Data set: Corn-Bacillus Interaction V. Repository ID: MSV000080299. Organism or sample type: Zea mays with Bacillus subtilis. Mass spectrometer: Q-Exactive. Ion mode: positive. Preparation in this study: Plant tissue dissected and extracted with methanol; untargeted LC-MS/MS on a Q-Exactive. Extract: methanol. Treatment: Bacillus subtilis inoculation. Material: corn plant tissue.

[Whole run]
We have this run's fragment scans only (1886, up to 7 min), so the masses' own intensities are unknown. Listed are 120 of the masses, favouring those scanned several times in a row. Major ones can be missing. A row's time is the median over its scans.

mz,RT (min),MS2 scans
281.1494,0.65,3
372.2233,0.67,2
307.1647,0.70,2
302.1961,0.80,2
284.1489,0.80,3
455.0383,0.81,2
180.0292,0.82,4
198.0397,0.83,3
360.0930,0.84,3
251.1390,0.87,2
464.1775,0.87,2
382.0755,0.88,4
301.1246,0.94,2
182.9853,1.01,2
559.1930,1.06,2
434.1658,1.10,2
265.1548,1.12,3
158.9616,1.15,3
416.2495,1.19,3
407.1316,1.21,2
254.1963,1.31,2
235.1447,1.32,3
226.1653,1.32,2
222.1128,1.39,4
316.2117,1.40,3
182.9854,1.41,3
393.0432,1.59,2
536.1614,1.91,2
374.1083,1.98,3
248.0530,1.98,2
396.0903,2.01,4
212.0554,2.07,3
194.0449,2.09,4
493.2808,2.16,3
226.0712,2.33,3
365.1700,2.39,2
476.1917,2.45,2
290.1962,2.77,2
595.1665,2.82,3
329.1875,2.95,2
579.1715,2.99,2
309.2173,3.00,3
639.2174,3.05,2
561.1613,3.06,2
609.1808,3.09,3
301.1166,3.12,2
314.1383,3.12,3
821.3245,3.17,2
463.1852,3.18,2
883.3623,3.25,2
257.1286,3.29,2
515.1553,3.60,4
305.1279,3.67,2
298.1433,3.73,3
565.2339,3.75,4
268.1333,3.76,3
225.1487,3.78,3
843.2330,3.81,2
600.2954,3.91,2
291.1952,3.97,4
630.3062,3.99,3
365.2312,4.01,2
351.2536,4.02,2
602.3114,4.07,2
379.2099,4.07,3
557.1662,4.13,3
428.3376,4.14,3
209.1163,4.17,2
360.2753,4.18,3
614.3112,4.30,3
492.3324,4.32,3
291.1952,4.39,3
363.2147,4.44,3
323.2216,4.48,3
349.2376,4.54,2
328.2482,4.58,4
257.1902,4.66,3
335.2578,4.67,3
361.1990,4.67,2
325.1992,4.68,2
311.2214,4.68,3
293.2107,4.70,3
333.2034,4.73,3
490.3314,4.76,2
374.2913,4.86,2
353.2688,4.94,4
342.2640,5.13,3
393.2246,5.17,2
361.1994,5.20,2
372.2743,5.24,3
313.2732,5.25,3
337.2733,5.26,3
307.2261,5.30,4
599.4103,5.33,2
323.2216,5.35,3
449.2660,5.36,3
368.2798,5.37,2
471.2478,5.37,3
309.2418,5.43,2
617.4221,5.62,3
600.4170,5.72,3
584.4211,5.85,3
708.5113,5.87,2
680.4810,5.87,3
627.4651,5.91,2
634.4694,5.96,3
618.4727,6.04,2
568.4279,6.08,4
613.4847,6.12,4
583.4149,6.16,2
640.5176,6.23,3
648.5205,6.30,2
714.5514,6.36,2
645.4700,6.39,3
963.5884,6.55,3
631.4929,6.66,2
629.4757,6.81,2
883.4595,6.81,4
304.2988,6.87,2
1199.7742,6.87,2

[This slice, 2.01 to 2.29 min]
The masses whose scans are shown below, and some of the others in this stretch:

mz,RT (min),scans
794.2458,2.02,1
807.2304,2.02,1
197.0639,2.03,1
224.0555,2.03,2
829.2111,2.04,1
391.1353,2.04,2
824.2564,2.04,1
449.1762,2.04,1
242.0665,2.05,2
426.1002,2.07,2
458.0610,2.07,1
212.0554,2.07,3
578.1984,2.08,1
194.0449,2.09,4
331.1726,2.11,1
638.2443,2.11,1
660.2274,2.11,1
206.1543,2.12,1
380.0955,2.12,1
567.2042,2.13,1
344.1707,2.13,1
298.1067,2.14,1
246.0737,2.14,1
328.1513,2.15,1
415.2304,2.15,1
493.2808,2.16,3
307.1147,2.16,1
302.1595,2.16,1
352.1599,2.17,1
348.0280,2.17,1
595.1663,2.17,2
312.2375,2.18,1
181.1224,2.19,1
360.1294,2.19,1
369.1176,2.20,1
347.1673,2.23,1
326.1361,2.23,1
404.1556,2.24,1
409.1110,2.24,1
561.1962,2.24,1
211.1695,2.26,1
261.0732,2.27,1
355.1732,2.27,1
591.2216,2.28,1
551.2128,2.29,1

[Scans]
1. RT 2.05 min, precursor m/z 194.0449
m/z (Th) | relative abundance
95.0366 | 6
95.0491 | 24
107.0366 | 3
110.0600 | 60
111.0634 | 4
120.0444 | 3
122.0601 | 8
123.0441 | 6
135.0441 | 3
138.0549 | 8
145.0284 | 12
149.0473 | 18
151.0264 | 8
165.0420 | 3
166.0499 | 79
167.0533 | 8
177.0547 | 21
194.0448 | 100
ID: Fragment formulas: 166.0499 C8H8NO3+, 138.0549 C7H8NO2+, 110.0600 C6H8NO+, 95.0491 C6H7O+. Composition C9H8NO4+; not identified further. May be an in-source fragment.

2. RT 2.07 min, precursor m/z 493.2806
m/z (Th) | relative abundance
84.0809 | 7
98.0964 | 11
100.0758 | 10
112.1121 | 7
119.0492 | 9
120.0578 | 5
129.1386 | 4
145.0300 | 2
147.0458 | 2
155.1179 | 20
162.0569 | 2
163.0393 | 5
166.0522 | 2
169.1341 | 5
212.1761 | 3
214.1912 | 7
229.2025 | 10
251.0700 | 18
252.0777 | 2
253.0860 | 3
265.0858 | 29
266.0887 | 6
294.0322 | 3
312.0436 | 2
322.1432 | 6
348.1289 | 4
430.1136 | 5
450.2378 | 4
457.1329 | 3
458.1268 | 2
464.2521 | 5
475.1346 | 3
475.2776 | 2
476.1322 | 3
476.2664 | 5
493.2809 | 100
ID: Fragment formulas: 265.0858 C17H13O3+, 251.0700 C16H11O3+, 229.2025 C11H25N4O+, 155.1179 C8H15N2O+, 100.0758 C5H10NO+, 98.0964 C6H12N+. Tentatively O=C1C2c3cc(ccc3OC2c2ccc(O)cc2)C2CC(O)=NCCCN1CCCCNCCCN2 or a related isomer (C28H36N4O4, [M+H]+).
Possible structures for C28H36N4O4 [M+H]+ (probability):
O=C1C2c3cc(ccc3OC2c2ccc(O)cc2)C2CC(O)=NCCCN1CCCCNCCCN2: 0.38
O=C1CC2NCCCNCCCCN(CCCN1)C(=O)C=Cc1ccc(O)c(c1)Oc1ccc2cc1: 0.10
O=C1CC2NCCCNCCCCN(CCCN1)C(=O)C1c3c(cccc32)OC1c1ccc(O)cc1: 0.05
something else: 0.47

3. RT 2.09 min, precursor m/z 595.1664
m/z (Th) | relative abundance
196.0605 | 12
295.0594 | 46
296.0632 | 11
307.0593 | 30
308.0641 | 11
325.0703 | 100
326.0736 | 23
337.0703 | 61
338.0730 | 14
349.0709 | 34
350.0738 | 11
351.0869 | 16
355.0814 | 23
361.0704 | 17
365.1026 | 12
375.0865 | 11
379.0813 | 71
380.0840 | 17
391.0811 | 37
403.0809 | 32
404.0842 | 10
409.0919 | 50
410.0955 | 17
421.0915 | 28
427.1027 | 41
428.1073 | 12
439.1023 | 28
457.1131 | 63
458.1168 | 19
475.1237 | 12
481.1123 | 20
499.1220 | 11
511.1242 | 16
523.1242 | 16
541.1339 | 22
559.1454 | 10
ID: Fragments: 457.1131 C23H21O10+, 325.0703 C18H13O6+. C27H30O15, seen as [M+H]+. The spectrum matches Vicenin 2, C1(O)C(CO)OC(c2c(O)c(C3OC(CO)C(O)C(O)C3O)c3oc(-c4ccc(O)cc4)cc(=O)c3c2O)C(O)C1O (MSI level 2). Ambiguous: 5,7-dihydroxy-3-(4-hydroxyphenyl)-6,8-bis[3,4,5-trihydroxy-6-(hydroxymethyl)oxan-2-yl]chromen-4-one (O=c1c(-c2ccc(O)cc2)coc2c(C3OC(CO)C(O)C(O)C3O)c(O)c(C3OC(CO)C(O)C(O)C3O)c(O)c12) fits too.

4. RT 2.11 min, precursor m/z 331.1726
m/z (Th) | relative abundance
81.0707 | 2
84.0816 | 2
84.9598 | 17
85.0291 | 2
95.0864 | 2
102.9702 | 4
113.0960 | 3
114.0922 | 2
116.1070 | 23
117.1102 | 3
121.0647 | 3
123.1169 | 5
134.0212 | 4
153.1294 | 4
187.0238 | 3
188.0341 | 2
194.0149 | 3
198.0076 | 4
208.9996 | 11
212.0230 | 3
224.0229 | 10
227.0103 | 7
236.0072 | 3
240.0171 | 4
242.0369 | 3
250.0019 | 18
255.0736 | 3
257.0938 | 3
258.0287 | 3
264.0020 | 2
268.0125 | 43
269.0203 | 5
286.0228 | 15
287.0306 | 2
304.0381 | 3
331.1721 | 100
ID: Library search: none. No formula scored well. Small ions: 123.1169 C9H15+, 116.1070 C6H14NO+, 95.0864 C7H11+, 84.0816 C5H10N+, 81.0707 C6H9+.

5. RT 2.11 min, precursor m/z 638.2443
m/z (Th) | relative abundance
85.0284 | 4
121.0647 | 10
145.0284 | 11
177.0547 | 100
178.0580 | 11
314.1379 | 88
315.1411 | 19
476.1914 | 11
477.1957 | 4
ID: Tentative composition C30H40NO14+.

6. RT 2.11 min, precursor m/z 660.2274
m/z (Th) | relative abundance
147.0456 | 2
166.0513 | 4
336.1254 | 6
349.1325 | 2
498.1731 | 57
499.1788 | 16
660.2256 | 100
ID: Assigned ions: 498.1731 C24H29NNaO9+, 336.1254 C11H23NNaO9+. Tentative composition C30H39NNaO14+.

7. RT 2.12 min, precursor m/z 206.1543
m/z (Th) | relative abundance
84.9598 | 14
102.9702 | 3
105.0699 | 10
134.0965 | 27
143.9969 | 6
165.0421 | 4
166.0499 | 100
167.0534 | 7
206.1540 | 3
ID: Assigned product ions: 134.0965 C9H12N+, 105.0699 C8H9+. Tentative composition C13H20NO+. Much of the strong signal is not assigned to this ion.

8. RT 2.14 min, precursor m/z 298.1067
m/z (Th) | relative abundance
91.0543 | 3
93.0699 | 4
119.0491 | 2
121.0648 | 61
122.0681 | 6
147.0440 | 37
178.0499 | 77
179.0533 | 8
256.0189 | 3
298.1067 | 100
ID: Peaks explained: 178.0499 C9H8NO3+, 121.0648 C8H9O+. Likely formula C17H15NO4 ([M+H]+, ion C17H16NO4+).
Possible structures for C17H15NO4 [M+H]+ (probability):
Cc1cc(=O)oc2ccn(CCc3ccc(O)cc3)c(=O)c12: 0.39
something else: 0.61

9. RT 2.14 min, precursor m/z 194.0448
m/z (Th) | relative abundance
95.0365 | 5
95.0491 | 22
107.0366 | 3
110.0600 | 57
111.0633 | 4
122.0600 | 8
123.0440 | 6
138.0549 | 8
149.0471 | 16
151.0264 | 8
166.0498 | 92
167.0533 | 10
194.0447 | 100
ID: Assigned ions: 166.0498 C8H8NO3+, 138.0549 C7H8NO2+, 123.0440 C7H7O2+, 122.0600 C7H8NO+, 110.0600 C6H8NO+, 95.0491 C6H7O+. Composition C9H8NO4+; not identified further.

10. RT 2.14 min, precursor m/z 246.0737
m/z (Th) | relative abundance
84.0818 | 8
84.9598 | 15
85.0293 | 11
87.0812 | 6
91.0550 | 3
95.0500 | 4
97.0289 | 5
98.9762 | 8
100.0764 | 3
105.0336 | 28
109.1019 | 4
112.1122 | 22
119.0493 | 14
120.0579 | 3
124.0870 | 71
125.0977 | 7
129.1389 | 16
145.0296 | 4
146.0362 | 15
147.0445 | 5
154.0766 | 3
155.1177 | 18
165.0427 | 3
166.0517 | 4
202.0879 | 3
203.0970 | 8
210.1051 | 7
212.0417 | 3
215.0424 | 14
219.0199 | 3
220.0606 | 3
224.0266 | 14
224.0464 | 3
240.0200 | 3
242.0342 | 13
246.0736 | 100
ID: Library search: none. No formula scored well. Small ions: 97.0289 C5H5O2+, 95.0500 C6H7O+, 87.0812 C5H11O+.

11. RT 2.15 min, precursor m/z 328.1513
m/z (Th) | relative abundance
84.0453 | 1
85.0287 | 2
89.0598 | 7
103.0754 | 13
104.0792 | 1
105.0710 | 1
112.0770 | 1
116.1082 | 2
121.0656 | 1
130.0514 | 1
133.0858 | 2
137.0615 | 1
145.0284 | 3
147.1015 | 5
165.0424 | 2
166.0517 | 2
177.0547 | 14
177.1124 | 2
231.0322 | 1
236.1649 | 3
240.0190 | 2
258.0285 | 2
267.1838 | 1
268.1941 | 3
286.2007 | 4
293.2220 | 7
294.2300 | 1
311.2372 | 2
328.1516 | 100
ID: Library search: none. No formula scored well. Small ions: 103.0754 C5H11O2+, 89.0598 C4H9O2+, 85.0287 C4H5O2+. Possible markers: 89.0598 (polyethylene glycol unit).

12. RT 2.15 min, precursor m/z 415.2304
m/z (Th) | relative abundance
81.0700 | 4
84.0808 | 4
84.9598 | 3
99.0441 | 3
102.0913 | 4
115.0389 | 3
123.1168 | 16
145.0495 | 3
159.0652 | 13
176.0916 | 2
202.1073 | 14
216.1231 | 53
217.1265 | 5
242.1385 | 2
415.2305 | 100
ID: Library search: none. No formula scored well. Small ions: 123.1168 C9H15+, 115.0389 C5H7O3+, 99.0441 C5H7O2+, 84.0808 C5H10N+, 81.0700 C6H9+.

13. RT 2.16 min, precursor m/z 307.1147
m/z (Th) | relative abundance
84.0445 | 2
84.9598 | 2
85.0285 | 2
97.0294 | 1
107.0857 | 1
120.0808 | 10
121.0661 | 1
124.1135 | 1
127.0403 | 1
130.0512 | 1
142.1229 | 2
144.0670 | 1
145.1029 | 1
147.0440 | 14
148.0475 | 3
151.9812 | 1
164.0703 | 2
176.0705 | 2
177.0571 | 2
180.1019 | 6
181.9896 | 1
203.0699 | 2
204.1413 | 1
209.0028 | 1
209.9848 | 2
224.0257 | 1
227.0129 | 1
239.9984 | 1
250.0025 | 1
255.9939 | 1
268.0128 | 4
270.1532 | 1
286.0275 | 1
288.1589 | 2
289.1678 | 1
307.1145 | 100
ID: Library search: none. No formula scored well. Small ions: 120.0808 C8H10N+, 107.0857 C8H11+, 85.0285 C4H5O2+, 84.0445 C4H6NO+. Possible markers: 120.0808 (phenylalanine immonium), 84.0445 (glutamate or glutamine fragment).

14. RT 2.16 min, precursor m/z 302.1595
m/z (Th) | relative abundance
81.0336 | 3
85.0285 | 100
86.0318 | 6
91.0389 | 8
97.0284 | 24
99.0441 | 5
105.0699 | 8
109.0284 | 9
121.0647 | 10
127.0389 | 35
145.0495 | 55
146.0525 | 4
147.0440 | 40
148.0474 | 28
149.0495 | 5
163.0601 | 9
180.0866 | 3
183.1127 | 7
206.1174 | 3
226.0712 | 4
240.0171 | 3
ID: Fragment formulas: 145.0495 C6H9O4+, 85.0285 C4H5O2+. [M+NH4]+ of C14H20O6; probably Phenylethyl 2-Glucoside, OCC1OC(OCCc2ccccc2)C(O)C(O)C1O or a near isomer.

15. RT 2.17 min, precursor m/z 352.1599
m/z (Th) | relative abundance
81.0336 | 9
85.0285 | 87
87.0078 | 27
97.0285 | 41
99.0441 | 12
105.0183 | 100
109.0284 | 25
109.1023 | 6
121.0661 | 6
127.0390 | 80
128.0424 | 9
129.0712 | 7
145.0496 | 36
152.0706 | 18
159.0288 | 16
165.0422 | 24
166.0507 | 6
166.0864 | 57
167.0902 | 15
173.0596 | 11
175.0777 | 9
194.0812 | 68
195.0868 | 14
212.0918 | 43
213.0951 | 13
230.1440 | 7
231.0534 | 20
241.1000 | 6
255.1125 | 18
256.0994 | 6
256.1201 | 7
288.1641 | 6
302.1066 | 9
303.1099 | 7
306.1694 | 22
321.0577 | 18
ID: Composition C14H26NO9+; not identified further. A better scan would help confirm this.

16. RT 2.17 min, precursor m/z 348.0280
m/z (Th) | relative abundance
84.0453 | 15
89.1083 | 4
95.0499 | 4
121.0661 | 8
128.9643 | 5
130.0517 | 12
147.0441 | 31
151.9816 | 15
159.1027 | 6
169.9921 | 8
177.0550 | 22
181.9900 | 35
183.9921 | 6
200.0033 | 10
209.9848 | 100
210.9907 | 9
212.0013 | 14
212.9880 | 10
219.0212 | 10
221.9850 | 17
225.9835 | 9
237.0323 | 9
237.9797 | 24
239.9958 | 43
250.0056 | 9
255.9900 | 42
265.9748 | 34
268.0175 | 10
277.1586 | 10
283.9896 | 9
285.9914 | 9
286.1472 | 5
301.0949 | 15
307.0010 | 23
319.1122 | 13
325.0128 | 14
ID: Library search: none. Ranked ion formulas (unconfirmed): C14H10N3O6S+, score 0.40.

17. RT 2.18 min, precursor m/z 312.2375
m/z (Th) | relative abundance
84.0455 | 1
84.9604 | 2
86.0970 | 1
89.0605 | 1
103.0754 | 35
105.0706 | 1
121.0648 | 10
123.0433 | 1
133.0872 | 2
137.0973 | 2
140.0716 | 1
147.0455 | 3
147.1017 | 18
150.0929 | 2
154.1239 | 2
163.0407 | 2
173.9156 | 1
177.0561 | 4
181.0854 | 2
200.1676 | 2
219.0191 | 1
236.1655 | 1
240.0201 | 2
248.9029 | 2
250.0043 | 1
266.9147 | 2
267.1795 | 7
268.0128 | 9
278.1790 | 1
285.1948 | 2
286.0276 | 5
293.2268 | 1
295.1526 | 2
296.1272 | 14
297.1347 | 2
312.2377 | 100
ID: Tentative composition C14H34NO6+. The call may need more than this one scan.

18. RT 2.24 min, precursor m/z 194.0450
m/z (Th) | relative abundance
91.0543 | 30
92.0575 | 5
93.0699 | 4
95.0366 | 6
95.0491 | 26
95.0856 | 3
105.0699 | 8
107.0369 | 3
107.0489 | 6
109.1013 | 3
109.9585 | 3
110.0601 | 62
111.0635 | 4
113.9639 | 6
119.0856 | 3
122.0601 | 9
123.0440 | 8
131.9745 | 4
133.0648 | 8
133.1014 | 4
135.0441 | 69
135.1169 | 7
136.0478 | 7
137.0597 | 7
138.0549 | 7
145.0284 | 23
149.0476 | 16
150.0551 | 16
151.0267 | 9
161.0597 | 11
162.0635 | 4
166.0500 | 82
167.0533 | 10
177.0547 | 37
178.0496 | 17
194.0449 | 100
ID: Peaks explained: 166.0500 C8H8NO3+, 150.0551 C8H8NO2+, 135.0441 C8H7O2+, 110.0601 C6H8NO+, 95.0491 C6H7O+, 91.0543 C7H7+. Composition C9H8NO4+; not identified further.

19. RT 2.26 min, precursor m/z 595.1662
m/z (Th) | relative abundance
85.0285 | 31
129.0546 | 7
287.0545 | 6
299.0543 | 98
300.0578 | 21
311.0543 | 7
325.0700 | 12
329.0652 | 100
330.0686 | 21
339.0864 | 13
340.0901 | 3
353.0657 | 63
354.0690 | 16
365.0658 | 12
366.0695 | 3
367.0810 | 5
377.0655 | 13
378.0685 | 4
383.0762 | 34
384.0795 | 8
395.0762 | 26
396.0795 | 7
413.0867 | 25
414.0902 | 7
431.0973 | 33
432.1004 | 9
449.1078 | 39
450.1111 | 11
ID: Fragments: 353.0657 C19H13O7+, 329.0652 C17H13O7+, 299.0543 C16H11O6+. Level 3: related to the [M+H]+ ion of isovitexin 2''-O-rhamnoside, CC1OC(OC2C(c3c(O)cc4oc(-c5ccc(O)cc5)cc(=O)c4c3O)OC(CO)C(O)C2O)C(O)C(O)C1O, with +O (+15.9949 Da). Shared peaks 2, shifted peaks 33. Formula C27H30O15, [M+H]+. Reads as an extra oxygen (hydroxylated or oxidized form).

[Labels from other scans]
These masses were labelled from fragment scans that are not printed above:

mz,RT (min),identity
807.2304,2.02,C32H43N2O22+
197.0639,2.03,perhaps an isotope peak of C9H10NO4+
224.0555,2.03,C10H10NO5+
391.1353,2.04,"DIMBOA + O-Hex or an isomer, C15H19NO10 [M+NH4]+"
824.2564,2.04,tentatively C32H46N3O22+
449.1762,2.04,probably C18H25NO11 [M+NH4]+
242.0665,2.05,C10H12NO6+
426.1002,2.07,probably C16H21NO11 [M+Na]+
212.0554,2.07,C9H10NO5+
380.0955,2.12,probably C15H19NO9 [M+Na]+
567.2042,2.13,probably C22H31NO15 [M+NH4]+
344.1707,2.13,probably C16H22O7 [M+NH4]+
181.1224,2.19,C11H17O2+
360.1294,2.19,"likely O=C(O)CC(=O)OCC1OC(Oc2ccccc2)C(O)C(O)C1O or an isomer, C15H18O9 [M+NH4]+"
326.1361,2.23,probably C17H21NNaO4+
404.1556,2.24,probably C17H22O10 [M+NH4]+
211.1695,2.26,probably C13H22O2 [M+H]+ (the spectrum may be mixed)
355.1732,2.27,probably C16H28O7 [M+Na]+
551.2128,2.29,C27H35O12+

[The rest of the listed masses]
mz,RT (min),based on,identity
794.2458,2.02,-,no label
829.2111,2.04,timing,probably [2M+Na]+ of the molecule that gives 426.1002 (C16H21NO11)
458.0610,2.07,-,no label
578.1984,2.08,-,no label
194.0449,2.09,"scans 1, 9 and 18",C9H8NO4+
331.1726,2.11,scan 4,no label
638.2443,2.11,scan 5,tentatively C30H40NO14+
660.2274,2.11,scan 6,tentatively C30H39NNaO14+
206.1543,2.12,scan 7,tentatively C13H20NO+ (the spectrum may be mixed)
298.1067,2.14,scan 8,probably C17H15NO4 [M+H]+
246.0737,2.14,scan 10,no label
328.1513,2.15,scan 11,no label
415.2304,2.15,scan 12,no label
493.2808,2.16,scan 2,"tentatively O=C1C2c3cc(ccc3OC2c2ccc(O)cc2)C2CC(O)=NCCCN1CCCCNCCCN2 or an isomer, C28H36N4O4 [M+H]+"
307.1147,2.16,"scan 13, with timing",probably [M+Na]+ of the molecule that gives 302.1595 (likely Phenylethyl 2-Glucoside or an isomer)
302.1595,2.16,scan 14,"likely Phenylethyl 2-Glucoside or an isomer, C14H20O6 [M+NH4]+"
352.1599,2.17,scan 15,probably C14H26NO9+
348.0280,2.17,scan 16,no label
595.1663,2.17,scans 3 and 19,"putatively Vicenin 2 or an isomer, C27H30O15 [M+H]+"
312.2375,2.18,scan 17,tentatively C14H34NO6+
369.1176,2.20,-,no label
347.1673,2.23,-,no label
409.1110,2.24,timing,probably [M+Na]+ of the molecule that gives 404.1556 (C17H22O10)
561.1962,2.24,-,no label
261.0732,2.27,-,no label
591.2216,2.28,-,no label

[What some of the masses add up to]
- At 2.07 min, 2 masses probably come from one molecule, C16H21NO11: 426.1002 [M+Na]+ and 829.2111 [2M+Na]+.
- At 2.16 min, 2 masses probably come from one molecule, likely Phenylethyl 2-Glucoside or an isomer (C14H20O6): 302.1595 [M+NH4]+ and 307.1147 [M+Na]+.
- At 2.24 min, 2 masses probably come from one molecule, C17H22O10: 404.1556 [M+NH4]+ and 409.1110 [M+Na]+.